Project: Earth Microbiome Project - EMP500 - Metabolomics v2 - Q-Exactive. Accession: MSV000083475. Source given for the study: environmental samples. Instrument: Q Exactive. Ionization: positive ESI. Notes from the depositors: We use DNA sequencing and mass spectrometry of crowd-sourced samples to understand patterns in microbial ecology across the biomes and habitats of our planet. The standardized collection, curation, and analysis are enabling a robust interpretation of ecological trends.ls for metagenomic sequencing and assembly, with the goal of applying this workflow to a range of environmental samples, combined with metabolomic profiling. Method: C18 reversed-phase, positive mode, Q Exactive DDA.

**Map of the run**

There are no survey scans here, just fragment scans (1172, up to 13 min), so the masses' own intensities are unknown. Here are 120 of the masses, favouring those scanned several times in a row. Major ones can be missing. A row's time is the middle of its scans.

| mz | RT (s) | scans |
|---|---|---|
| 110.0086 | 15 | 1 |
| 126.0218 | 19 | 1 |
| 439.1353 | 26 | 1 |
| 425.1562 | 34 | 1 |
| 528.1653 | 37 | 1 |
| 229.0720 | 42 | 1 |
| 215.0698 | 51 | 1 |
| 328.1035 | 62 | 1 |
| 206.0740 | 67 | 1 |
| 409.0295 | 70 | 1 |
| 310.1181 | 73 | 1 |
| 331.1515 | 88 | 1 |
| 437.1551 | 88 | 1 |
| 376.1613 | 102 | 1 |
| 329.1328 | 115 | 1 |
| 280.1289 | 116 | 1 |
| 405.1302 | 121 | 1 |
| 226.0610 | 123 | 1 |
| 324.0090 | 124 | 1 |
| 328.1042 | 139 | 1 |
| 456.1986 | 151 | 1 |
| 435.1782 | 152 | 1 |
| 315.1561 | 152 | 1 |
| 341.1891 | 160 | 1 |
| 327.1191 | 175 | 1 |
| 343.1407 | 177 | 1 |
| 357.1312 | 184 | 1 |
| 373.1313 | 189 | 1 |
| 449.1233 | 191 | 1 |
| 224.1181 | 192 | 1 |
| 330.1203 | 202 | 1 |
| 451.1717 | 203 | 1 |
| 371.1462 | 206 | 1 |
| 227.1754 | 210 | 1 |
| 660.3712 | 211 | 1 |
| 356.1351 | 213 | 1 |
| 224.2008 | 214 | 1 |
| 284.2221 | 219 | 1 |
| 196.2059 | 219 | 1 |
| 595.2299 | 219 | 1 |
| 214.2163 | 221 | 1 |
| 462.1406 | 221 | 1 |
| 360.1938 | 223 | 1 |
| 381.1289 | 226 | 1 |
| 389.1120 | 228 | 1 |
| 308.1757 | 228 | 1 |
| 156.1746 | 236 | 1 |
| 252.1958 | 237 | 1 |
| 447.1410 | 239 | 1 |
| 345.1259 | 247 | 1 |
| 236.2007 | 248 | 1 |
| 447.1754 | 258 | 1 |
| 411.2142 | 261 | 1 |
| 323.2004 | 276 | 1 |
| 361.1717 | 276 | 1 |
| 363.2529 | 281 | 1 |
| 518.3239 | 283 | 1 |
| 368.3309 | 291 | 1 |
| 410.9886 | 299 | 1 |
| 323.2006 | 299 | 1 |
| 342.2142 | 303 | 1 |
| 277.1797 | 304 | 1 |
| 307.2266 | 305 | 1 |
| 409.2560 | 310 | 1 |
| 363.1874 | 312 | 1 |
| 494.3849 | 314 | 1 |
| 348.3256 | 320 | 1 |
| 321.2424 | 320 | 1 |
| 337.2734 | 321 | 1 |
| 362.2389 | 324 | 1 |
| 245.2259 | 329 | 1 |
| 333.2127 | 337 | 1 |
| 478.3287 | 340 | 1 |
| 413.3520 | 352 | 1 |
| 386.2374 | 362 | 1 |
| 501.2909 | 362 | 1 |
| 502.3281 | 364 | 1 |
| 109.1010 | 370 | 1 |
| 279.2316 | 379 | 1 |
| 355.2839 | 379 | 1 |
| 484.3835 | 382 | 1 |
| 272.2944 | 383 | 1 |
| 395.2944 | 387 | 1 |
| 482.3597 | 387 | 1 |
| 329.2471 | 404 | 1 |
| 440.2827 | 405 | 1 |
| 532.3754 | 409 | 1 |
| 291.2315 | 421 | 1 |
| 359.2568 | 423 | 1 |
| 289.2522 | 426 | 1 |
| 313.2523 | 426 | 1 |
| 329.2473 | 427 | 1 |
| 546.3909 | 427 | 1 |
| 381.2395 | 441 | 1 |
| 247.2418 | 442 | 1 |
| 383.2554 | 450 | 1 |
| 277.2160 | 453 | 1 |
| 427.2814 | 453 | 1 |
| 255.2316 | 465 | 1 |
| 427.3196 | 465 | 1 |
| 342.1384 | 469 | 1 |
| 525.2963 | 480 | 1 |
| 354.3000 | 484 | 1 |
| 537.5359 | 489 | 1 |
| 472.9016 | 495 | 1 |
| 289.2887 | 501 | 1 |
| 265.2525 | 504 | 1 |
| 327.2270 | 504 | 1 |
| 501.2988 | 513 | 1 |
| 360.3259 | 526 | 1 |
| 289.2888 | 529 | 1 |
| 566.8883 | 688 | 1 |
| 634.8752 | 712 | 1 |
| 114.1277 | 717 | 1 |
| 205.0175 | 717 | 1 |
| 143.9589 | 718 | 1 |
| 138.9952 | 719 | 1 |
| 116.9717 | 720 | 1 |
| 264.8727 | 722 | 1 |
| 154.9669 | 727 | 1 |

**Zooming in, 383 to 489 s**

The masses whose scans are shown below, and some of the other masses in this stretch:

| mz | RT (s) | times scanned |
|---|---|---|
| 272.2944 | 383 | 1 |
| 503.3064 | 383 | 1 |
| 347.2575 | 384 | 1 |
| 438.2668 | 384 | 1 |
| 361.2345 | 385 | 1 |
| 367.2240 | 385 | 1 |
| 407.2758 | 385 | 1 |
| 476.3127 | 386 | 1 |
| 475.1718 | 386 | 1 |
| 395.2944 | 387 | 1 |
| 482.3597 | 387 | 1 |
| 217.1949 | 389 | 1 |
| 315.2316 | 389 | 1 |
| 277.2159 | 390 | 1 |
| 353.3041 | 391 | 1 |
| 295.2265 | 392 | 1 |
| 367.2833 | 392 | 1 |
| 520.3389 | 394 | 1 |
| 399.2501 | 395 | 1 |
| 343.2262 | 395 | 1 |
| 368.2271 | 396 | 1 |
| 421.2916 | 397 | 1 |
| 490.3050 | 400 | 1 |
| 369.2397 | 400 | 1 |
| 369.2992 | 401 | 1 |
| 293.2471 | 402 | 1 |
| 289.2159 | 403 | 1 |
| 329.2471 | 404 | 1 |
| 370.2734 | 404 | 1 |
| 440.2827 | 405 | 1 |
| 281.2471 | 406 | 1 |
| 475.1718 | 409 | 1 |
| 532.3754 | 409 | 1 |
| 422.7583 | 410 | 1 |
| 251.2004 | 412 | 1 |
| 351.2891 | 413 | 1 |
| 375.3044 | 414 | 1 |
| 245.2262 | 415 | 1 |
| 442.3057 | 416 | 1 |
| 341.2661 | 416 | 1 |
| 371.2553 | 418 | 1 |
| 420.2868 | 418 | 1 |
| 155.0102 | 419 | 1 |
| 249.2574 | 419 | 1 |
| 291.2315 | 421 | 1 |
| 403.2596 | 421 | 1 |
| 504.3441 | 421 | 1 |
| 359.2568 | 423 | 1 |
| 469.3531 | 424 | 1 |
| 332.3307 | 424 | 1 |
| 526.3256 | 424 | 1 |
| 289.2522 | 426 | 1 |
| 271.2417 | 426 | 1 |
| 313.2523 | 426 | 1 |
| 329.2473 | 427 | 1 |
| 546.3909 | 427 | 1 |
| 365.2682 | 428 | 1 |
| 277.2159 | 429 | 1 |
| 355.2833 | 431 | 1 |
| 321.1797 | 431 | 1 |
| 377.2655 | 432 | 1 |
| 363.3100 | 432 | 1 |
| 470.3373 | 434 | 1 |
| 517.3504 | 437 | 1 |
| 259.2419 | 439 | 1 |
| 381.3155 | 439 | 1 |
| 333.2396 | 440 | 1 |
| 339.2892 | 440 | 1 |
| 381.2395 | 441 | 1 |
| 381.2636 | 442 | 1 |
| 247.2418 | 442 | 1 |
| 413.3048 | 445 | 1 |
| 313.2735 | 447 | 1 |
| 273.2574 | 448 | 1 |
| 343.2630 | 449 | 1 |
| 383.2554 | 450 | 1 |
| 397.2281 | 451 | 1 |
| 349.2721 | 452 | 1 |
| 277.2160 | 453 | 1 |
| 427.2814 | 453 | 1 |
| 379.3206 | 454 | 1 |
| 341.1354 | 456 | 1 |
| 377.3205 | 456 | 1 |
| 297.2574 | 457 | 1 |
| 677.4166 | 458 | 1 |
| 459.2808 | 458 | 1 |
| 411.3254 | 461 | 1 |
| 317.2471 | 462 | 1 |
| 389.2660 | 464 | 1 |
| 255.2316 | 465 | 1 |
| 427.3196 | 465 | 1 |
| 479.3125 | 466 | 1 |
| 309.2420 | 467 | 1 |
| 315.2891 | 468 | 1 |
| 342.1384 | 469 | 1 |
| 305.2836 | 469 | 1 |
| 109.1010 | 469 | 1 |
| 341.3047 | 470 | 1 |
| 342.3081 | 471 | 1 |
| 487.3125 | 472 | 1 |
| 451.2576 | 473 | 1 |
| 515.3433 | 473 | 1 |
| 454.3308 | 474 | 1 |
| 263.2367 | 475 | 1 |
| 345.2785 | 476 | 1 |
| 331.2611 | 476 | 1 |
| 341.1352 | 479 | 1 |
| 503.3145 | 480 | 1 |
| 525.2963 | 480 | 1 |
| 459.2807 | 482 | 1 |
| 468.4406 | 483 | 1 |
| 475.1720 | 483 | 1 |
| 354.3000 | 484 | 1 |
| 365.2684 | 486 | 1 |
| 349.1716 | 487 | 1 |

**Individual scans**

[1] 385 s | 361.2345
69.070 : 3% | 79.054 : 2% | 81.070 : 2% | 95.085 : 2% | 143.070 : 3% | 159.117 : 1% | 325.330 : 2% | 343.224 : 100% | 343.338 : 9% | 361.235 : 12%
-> Ion C20H34NaO4+, likely [M+Na]+ of C20H34O4; structure open. Estimated probability 0.94.

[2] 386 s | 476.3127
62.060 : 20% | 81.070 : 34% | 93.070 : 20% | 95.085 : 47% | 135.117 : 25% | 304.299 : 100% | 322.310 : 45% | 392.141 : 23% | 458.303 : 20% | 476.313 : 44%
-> Ion C24H47NO6P+, likely [M+H]+ of C24H46NO6P; structure open. Estimated probability 0.89.

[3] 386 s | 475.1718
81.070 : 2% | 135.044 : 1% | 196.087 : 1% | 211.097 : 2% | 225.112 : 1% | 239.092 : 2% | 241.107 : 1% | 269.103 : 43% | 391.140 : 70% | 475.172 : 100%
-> Unassigned.

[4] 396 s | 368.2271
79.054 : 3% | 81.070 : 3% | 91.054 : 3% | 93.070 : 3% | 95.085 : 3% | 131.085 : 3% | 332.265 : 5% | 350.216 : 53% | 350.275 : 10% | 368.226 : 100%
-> Ion C16H34NO8+; neutral C16H33NO8, RDBE 1; structure open.

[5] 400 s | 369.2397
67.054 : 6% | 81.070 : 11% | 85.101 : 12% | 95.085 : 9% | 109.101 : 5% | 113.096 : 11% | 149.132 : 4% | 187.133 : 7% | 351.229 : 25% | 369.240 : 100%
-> Assigned ions: 351.229 C22H32NaO2+, 113.096 C7H13O+, 85.101 C6H13+. Ion C22H34NaO3+, likely [M+Na]+ of C22H34O3; structure open. Estimated probability 0.97.

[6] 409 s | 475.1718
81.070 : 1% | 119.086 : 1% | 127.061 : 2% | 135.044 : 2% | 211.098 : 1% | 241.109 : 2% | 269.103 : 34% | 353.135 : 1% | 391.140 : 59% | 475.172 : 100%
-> No confident match or formula.

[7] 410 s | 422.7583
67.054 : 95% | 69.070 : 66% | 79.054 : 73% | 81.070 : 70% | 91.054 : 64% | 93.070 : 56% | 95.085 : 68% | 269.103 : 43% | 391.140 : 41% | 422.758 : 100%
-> Fragments with one fitting formula: 95.085 C7H11+, 81.070 C6H9+, 79.054 C6H7+, 69.070 C5H9+, 67.054 C5H7+.

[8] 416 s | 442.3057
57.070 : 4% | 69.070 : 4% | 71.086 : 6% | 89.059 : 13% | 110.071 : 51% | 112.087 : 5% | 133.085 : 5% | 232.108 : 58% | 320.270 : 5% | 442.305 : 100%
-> Fragment formulas: 320.270 C19H34N3O+, 232.108 C12H14N3O2+, 110.071 C5H8N3+, 71.086 C5H11+. Ion C26H40N3O3+, likely [M+H]+ of C26H39N3O3; structure open. Estimated probability 0.95.

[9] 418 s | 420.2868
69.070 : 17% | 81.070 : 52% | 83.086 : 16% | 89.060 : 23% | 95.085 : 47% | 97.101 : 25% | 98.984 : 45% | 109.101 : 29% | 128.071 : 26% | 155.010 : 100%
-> The ion is C26H39NNaO2+. This ion alone may not settle the call. Estimated probability 0.93.

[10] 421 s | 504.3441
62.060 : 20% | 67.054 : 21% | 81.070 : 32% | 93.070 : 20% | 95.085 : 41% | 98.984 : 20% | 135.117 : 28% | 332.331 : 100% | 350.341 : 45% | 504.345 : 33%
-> Assigned ions: 350.341 C23H44NO+, 332.331 C23H42N+, 95.085 C7H11+, 81.070 C6H9+. Ion C26H51NO6P+; neutral C26H50NO6P, RDBE 3; structure open.

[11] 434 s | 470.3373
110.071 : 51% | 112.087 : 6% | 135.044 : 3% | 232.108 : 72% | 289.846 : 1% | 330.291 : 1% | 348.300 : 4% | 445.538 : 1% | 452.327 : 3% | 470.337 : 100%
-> Assigned ions: 232.108 C12H14N3O2+, 112.087 C5H10N3+, 110.071 C5H8N3+. Ion C28H44N3O3+, likely [M+H]+ of C28H43N3O3; structure open. Estimated probability 0.87.
Structure candidates for C28H43N3O3 [M+H]+, most likely first:
  CCCCCCCCCCCCCCCC(=O)NC(Cc1cnc[nH]1)C(=O)Oc1ccccc1 (in silico) (11%)
  something else (89%)

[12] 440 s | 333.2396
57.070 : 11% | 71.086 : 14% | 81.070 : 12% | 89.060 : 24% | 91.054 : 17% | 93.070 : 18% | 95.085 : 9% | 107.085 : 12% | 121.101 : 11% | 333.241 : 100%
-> The ion is C19H34NaO3+. This ion alone may not settle the call. Estimated probability 0.98.

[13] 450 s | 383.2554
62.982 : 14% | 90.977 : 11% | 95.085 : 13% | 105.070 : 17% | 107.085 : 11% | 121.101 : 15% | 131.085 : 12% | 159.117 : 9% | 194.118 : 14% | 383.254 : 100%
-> Fragments: 121.101 C9H13+, 105.070 C8H9+. Ion C23H36NaO3+, likely [M+Na]+ of C23H36O3; structure open. Estimated probability 0.99.
Structure candidates for C23H36O3 [M+Na]+, most likely first:
  Drostanolone propionate, CCC(=O)OC1CCC2C3CCC4CC(=O)C(C)CC4(C)C3CCC12C (21%)
  propanoyl (5Z,8Z,11Z,14Z)-icosa-5,8,11,14-tetraenoate, CCCCCC=CCC=CCC=CCC=CCCCC(=O)OC(=O)CC (11%)
  something else (68%)

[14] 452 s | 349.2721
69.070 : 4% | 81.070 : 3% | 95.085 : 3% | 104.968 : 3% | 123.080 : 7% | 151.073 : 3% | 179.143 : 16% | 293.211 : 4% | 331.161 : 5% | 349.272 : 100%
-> Ion C22H37O3+, likely [M+H]+ of C22H36O3; structure open. This scan alone may not settle the call. Estimated probability 0.86.
Structure candidates for C22H36O3 [M+H]+, most likely first:
  12,15-Epoxy-13,14-dimethyleicosa-10,12,14-trienoic acid, CCCCCc1oc(C=CCCCCCCCCC(=O)O)c(C)c1C (41%)
  10-(4-octylfuran-3-yl)dec-8-enoic acid, CCCCCCCCc1cocc1CC=CCCCCCCC(=O)O (3%)
  something else (56%)

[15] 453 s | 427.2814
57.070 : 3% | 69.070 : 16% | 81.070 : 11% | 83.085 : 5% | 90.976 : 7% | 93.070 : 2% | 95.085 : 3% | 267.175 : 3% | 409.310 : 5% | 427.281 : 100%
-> Tentative composition C25H40NaO4+. This ion alone may not settle the call. Estimated probability 0.82.

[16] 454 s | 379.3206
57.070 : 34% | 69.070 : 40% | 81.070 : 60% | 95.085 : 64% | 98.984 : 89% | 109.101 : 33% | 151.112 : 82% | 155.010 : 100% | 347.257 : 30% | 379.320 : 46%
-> Assigned product ions: 151.112 C10H15O+, 95.085 C7H11+, 81.070 C6H9+, 69.070 C5H9+. Tentative composition C24H43O3+. Estimated probability 0.90.

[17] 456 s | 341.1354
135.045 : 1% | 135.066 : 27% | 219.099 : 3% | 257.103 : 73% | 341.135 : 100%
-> Assigned ions: 257.103 C13H13N4O2+, 219.099 C9H11N6O+, 135.066 C6H7N4+. Ion C16H17N6O3+, likely [M+H]+ of C16H16N6O3; structure open. Estimated probability 0.74.
Structure candidates for C16H16N6O3 [M+H]+, most likely first:
  clathridimine, CN1C(=N)NC(=Nc2nc(Cc3ccc4c(c3)OCO4)cn2C)C1=O (25%)
  Cc1noc(CNc2ncc(Cc3ccc4c(c3)OCO4)c(N)n2)n1 (in silico) (5%)
  something else (70%)

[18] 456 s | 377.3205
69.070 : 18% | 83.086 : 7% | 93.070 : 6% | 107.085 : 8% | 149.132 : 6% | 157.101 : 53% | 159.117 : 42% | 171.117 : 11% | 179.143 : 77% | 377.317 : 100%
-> Fragments with one fitting formula: 171.117 C13H15+, 159.117 C12H15+, 157.101 C12H13+, 107.085 C8H11+, 69.070 C5H9+.

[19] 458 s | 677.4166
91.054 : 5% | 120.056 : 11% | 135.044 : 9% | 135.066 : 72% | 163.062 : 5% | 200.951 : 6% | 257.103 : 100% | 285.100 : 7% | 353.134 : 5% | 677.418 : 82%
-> Fragments with one fitting formula: 135.066 C6H7N4+, 120.056 C6H6N3+.

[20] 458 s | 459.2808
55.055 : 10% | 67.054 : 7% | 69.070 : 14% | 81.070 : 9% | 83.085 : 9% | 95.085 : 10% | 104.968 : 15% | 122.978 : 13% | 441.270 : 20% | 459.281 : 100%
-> Losses from the precursor: H2O to 441.270. Fragments with one fitting formula: 95.085 C7H11+, 83.085 C6H11+, 81.070 C6H9+, 69.070 C5H9+, 67.054 C5H7+.

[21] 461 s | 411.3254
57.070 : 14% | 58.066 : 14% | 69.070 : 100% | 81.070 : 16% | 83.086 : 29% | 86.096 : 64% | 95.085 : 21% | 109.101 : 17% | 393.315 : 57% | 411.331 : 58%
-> Losses from the precursor: H2O to 393.315. Fragments with one fitting formula: 109.101 C8H13+, 95.085 C7H11+, 86.096 C5H12N+, 83.086 C6H11+, 69.070 C5H9+. Possible markers: 86.096 (leucine or isoleucine immonium).

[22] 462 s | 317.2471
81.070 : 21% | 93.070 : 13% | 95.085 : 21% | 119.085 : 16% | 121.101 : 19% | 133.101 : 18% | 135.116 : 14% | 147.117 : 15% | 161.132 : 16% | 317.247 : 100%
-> Fragment formulas: 133.101 C10H13+, 121.101 C9H13+, 95.085 C7H11+, 81.070 C6H9+. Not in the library, but it fragments like FA 22:5 offset by -14.0157 = -CH2. 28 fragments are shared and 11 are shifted. Ion C21H33O2+, neutral C21H32O2. Most simply one CH2 fewer (demethylated form or lower homolog), position undetermined.

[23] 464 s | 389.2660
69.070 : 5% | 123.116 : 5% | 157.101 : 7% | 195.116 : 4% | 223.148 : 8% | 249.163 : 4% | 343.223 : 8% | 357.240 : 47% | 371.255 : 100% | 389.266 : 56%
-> Peaks explained: 371.255 C22H36NaO3+, 357.240 C21H34NaO3+, 343.223 C20H32NaO3+, 157.101 C12H13+. Tentative composition C22H38NaO4+. Estimated probability 0.55.

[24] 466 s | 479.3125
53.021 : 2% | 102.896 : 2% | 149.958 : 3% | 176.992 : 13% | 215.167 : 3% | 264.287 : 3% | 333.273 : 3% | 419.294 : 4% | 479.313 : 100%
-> Tentative composition C29H44NaO4+. This ion alone may not settle the call.

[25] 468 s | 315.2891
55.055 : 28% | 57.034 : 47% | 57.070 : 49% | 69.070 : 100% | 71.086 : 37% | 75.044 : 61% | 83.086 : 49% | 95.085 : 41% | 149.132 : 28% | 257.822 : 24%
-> Assigned ions: 95.085 C7H11+, 83.086 C6H11+, 75.044 C3H7O2+, 69.070 C5H9+, 57.070 C4H9+, 57.034 C3H5O+. A weak lead: MG O-16:1, C19H38O3, [M+H]+. Estimated probability 0.54.

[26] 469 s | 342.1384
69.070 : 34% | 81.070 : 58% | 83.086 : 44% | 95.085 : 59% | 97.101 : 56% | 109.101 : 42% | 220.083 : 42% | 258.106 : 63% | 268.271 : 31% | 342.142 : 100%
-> Fragments with one fitting formula: 109.101 C8H13+, 97.101 C7H13+, 95.085 C7H11+, 83.086 C6H11+, 81.070 C6H9+.

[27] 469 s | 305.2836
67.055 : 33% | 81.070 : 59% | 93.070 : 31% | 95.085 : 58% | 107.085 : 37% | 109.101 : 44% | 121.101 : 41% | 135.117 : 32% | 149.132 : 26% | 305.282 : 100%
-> Fragment formulas: 109.101 C8H13+, 95.085 C7H11+, 81.070 C6H9+. The ion is C21H37O+. Estimated probability 1.00.

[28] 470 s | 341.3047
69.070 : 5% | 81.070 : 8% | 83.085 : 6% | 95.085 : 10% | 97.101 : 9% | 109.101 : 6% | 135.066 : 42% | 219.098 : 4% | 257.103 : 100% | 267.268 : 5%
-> Assigned product ions: 97.101 C7H13+, 95.085 C7H11+, 81.070 C6H9+. The ion is C21H41O3+. Some main peaks are unassigned, so the spectrum may be mixed.

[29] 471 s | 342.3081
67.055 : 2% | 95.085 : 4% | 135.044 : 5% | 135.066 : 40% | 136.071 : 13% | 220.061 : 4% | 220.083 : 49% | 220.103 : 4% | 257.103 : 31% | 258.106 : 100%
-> The ion is C21H41O3+. The selected precursor is its M+1 isotope peak.

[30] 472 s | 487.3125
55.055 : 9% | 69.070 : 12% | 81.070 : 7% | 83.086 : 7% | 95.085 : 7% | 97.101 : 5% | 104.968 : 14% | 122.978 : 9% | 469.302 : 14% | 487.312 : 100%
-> Losses from the precursor: H2O to 469.302. Fragments with one fitting formula: 97.101 C7H13+, 95.085 C7H11+, 83.086 C6H11+, 81.070 C6H9+, 69.070 C5H9+.

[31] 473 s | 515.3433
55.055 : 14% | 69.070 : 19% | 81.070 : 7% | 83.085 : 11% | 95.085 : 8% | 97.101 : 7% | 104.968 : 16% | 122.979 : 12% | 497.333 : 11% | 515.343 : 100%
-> Losses from the precursor: H2O to 497.333. Fragments with one fitting formula: 97.101 C7H13+, 95.085 C7H11+, 83.085 C6H11+, 81.070 C6H9+, 69.070 C5H9+.

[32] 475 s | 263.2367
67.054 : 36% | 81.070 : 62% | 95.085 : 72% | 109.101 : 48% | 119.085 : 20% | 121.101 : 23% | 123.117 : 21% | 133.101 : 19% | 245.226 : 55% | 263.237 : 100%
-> Peaks explained: 95.085 C7H11+, 81.070 C6H9+. The ion is C18H31O+. Estimated probability 1.00.

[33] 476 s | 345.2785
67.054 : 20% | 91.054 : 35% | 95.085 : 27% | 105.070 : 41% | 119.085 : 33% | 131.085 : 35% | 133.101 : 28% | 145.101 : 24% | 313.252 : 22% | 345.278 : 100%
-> Peaks explained: 133.101 C10H13+, 131.085 C10H11+, 119.085 C9H11+, 105.070 C8H9+, 95.085 C7H11+, 91.054 C7H7+. A weak lead: FA 22:4;O methyl ester, C23H38O3, [M+H-H2O]+. Estimated probability 0.57.

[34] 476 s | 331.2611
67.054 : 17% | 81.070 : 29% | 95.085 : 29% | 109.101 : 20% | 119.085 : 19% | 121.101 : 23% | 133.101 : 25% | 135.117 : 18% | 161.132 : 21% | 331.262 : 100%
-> Tentative formulas, best first: C20H36NaO2+ 0.10. Fragments with one fitting formula: 161.132 C12H17+, 133.101 C10H13+, 121.101 C9H13+, 95.085 C7H11+, 81.070 C6H9+.

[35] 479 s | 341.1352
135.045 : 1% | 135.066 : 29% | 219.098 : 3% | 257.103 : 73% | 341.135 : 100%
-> Ion C16H17N6O3+, likely [M+H]+ of C16H16N6O3; structure open. Estimated probability 0.74.
Structure candidates for C16H16N6O3 [M+H]+, most likely first:
  clathridimine, CN1C(=N)NC(=Nc2nc(Cc3ccc4c(c3)OCO4)cn2C)C1=O (25%)
  Cc1noc(CNc2ncc(Cc3ccc4c(c3)OCO4)c(N)n2)n1 (in silico) (5%)
  something else (70%)

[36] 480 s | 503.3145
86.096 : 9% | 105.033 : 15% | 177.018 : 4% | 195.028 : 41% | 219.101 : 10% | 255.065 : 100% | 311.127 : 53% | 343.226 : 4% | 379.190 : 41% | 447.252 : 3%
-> Fragment formulas: 379.190 C24H27O4+, 311.127 C19H19O4+, 255.065 C15H11O4+. Tentative composition C33H43O4+. Estimated probability 0.83.

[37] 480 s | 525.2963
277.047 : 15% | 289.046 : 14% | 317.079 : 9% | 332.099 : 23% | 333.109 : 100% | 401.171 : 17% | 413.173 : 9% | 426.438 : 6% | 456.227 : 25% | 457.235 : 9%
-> Peaks explained: 401.171 C24H26NaO4+, 333.109 C19H18NaO4+, 277.047 C15H10NaO4+. Ion C33H42NaO4+, likely [M+Na]+ of C33H42O4; structure open. Estimated probability 0.85.

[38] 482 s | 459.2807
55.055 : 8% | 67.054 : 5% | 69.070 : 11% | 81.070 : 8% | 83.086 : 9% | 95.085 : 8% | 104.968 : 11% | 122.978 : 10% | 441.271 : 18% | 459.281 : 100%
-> Losses from the precursor: H2O to 441.271. Fragments with one fitting formula: 95.085 C7H11+, 83.086 C6H11+, 81.070 C6H9+, 69.070 C5H9+, 67.054 C5H7+.

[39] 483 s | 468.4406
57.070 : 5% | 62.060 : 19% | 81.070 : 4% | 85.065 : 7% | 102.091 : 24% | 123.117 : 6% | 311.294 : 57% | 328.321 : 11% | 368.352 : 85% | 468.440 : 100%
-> Assigned ions: 368.352 C23H46NO2+, 311.294 C20H39O2+, 102.091 C5H12NO+. Likely CCCCCCCCCCCCCCCCCC(=O)OCCN1C(C)(C)CC(O)CC1(C)C or a close isomer (C29H57NO3, [M+H]+). Estimated probability 0.72.

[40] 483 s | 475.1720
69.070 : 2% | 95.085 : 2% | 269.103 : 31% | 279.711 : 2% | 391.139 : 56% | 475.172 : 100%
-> Not annotated.

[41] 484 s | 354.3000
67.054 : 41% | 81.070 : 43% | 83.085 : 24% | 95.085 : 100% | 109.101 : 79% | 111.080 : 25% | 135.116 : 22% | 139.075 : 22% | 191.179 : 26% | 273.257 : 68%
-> Peaks explained: 273.257 C20H33+, 191.179 C14H23+, 109.101 C8H13+, 95.085 C7H11+, 81.070 C6H9+, 67.054 C5H7+. The ion is C21H40NO3+. Estimated probability 1.00.

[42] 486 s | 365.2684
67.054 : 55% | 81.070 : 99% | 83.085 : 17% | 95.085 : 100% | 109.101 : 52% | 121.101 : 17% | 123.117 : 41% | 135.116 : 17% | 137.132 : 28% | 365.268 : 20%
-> Peaks explained: 95.085 C7H11+, 81.070 C6H9+, 67.054 C5H7+. Formula only (level 4): ion C22H37O4+; adduct uncertain.

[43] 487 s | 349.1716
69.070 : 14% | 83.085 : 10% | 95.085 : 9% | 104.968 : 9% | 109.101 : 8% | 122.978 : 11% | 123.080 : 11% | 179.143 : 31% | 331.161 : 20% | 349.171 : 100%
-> Tentative formulas, best first: C22H22FN2O+ 0.61; C13H25N4O7+ 0.35. The first would be C22H21FN2O as [M+H]+. If C22H22FN2O+: fragments: 331.161 C22H20FN2+, 123.080 C8H11O+, 109.101 C8H13+, 95.085 C7H11+, 83.085 C6H11+, 69.070 C5H9+. Losses from the precursor: H2O to 331.161.

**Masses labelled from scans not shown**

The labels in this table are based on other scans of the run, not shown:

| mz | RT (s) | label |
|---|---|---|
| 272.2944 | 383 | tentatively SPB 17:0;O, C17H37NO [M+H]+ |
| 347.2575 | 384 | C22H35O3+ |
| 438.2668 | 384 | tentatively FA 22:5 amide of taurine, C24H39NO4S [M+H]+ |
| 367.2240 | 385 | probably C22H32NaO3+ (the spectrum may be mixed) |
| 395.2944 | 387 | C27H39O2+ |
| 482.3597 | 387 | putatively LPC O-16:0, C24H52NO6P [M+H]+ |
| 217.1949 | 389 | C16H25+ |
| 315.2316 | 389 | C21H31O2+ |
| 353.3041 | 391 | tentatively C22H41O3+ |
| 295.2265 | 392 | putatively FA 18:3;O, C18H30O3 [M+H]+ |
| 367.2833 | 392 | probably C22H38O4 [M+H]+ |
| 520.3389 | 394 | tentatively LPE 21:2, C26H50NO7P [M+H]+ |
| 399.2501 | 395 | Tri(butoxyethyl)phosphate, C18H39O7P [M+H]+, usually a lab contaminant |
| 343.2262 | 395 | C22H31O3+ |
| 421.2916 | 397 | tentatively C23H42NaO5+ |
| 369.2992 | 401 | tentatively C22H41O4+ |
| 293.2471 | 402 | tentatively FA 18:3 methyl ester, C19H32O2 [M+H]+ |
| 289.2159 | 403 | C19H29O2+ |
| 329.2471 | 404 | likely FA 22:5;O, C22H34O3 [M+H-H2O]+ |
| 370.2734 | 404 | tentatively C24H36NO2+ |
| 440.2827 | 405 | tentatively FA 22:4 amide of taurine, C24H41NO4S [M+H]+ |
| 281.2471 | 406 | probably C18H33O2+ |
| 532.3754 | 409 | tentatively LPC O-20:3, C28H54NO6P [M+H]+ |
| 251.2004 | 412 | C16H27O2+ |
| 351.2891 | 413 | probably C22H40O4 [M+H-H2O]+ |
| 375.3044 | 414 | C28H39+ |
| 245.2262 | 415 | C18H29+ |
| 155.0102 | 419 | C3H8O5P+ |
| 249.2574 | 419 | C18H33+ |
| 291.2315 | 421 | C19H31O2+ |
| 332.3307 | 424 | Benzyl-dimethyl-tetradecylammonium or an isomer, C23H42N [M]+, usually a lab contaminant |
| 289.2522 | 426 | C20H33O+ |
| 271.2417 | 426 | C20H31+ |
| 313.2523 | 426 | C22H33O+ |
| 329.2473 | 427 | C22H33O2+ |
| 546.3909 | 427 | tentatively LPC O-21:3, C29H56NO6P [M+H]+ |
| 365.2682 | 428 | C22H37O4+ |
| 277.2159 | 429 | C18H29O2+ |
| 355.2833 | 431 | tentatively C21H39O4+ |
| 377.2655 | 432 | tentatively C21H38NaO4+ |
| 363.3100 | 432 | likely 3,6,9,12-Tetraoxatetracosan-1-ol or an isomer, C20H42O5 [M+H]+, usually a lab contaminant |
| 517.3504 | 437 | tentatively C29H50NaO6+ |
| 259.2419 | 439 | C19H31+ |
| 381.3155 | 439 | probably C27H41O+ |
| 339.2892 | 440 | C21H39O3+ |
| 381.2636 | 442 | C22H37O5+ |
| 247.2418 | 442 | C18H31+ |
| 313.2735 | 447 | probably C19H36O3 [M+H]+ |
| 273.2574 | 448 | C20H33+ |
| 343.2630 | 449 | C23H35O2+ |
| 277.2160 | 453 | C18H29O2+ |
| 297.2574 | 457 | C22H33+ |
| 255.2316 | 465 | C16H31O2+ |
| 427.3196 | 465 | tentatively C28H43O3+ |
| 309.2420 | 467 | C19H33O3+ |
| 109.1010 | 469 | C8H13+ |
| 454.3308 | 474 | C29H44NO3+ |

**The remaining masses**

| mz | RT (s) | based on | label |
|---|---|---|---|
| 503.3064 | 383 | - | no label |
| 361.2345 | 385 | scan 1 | probably C20H34O4 [M+Na]+ |
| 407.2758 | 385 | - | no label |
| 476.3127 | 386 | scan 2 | probably C24H46NO6P [M+H]+ |
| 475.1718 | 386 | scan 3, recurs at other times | no label (perhaps background, or a peak's tail) |
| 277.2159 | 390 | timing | probably [M+H-H2O]+ of the molecule that gives 295.2265 (putatively FA 18:3;O) |
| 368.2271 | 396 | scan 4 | C16H34NO8+ |
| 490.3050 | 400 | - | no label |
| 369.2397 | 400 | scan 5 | probably C22H34O3 [M+Na]+ |
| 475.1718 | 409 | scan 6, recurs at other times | no label (perhaps background, or a peak's tail) |
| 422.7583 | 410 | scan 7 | no label |
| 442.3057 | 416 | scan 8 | probably C26H39N3O3 [M+H]+ |
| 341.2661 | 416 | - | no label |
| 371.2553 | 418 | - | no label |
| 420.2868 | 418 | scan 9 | probably C26H39NNaO2+ |
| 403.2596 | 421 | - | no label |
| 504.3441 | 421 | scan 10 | C26H51NO6P+ |
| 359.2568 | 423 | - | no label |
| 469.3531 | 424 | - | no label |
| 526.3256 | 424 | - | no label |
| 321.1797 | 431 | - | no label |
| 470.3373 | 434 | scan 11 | probably C28H43N3O3 [M+H]+ |
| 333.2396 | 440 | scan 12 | probably C19H34NaO3+ |
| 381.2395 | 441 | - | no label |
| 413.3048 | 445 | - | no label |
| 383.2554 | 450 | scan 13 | probably C23H36O3 [M+Na]+ |
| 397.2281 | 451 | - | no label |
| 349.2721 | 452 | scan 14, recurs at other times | probably C22H36O3 [M+H]+ (perhaps background, or a peak's tail) |
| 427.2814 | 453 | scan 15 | tentatively C25H40NaO4+ |
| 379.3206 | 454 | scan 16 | tentatively C24H43O3+ |
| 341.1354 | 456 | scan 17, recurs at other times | probably C16H16N6O3 [M+H]+ (perhaps background, or a peak's tail) |
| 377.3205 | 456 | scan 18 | no label |
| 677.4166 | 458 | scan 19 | no label |
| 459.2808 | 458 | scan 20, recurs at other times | no label (perhaps background, or a peak's tail) |
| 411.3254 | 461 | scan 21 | no label |
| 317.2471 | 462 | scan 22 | C21H33O2+ |
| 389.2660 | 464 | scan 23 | tentatively C22H38NaO4+ |
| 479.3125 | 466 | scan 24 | tentatively C29H44NaO4+ |
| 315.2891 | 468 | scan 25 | tentatively MG O-16:1, C19H38O3 [M+H]+ |
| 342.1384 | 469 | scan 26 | no label |
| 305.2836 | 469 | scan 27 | C21H37O+ |
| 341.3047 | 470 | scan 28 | probably C21H41O3+ (the spectrum may be mixed) |
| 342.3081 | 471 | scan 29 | perhaps an isotope peak of C21H41O3+ |
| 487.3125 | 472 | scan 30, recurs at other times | no label (perhaps background, or a peak's tail) |
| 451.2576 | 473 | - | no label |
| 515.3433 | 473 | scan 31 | no label |
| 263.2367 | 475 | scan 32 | C18H31O+ |
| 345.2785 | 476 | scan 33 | tentatively FA 22:4;O methyl ester, C23H38O3 [M+H-H2O]+ |
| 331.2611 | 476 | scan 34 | no label |
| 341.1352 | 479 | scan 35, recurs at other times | probably C16H16N6O3 [M+H]+ (perhaps background, or a peak's tail) |
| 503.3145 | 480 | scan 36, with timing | probably [M+H]+ of the molecule that gives 525.2963 (C33H42O4) |
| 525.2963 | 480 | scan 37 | probably C33H42O4 [M+Na]+ |
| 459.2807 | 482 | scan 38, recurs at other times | no label (perhaps background, or a peak's tail) |
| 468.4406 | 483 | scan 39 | likely CCCCCCCCCCCCCCCCCC(=O)OCCN1C(C)(C)CC(O)CC1(C)C or an isomer, C29H57NO3 [M+H]+, usually a lab contaminant |
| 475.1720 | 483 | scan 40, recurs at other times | no label (perhaps background, or a peak's tail) |
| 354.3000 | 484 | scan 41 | C21H40NO3+ |
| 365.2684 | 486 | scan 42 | C22H37O4+ |
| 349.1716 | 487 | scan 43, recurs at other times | no label (perhaps background, or a peak's tail) |

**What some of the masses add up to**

- At 392 s, 2 masses probably come from one molecule, putatively FA 18:3;O (C18H30O3): 295.2265 [M+H]+ and 277.2159 [M+H-H2O]+.
- At 480 s, 2 masses probably come from one molecule, C33H42O4: 525.2963 [M+Na]+ and 503.3145 [M+H]+.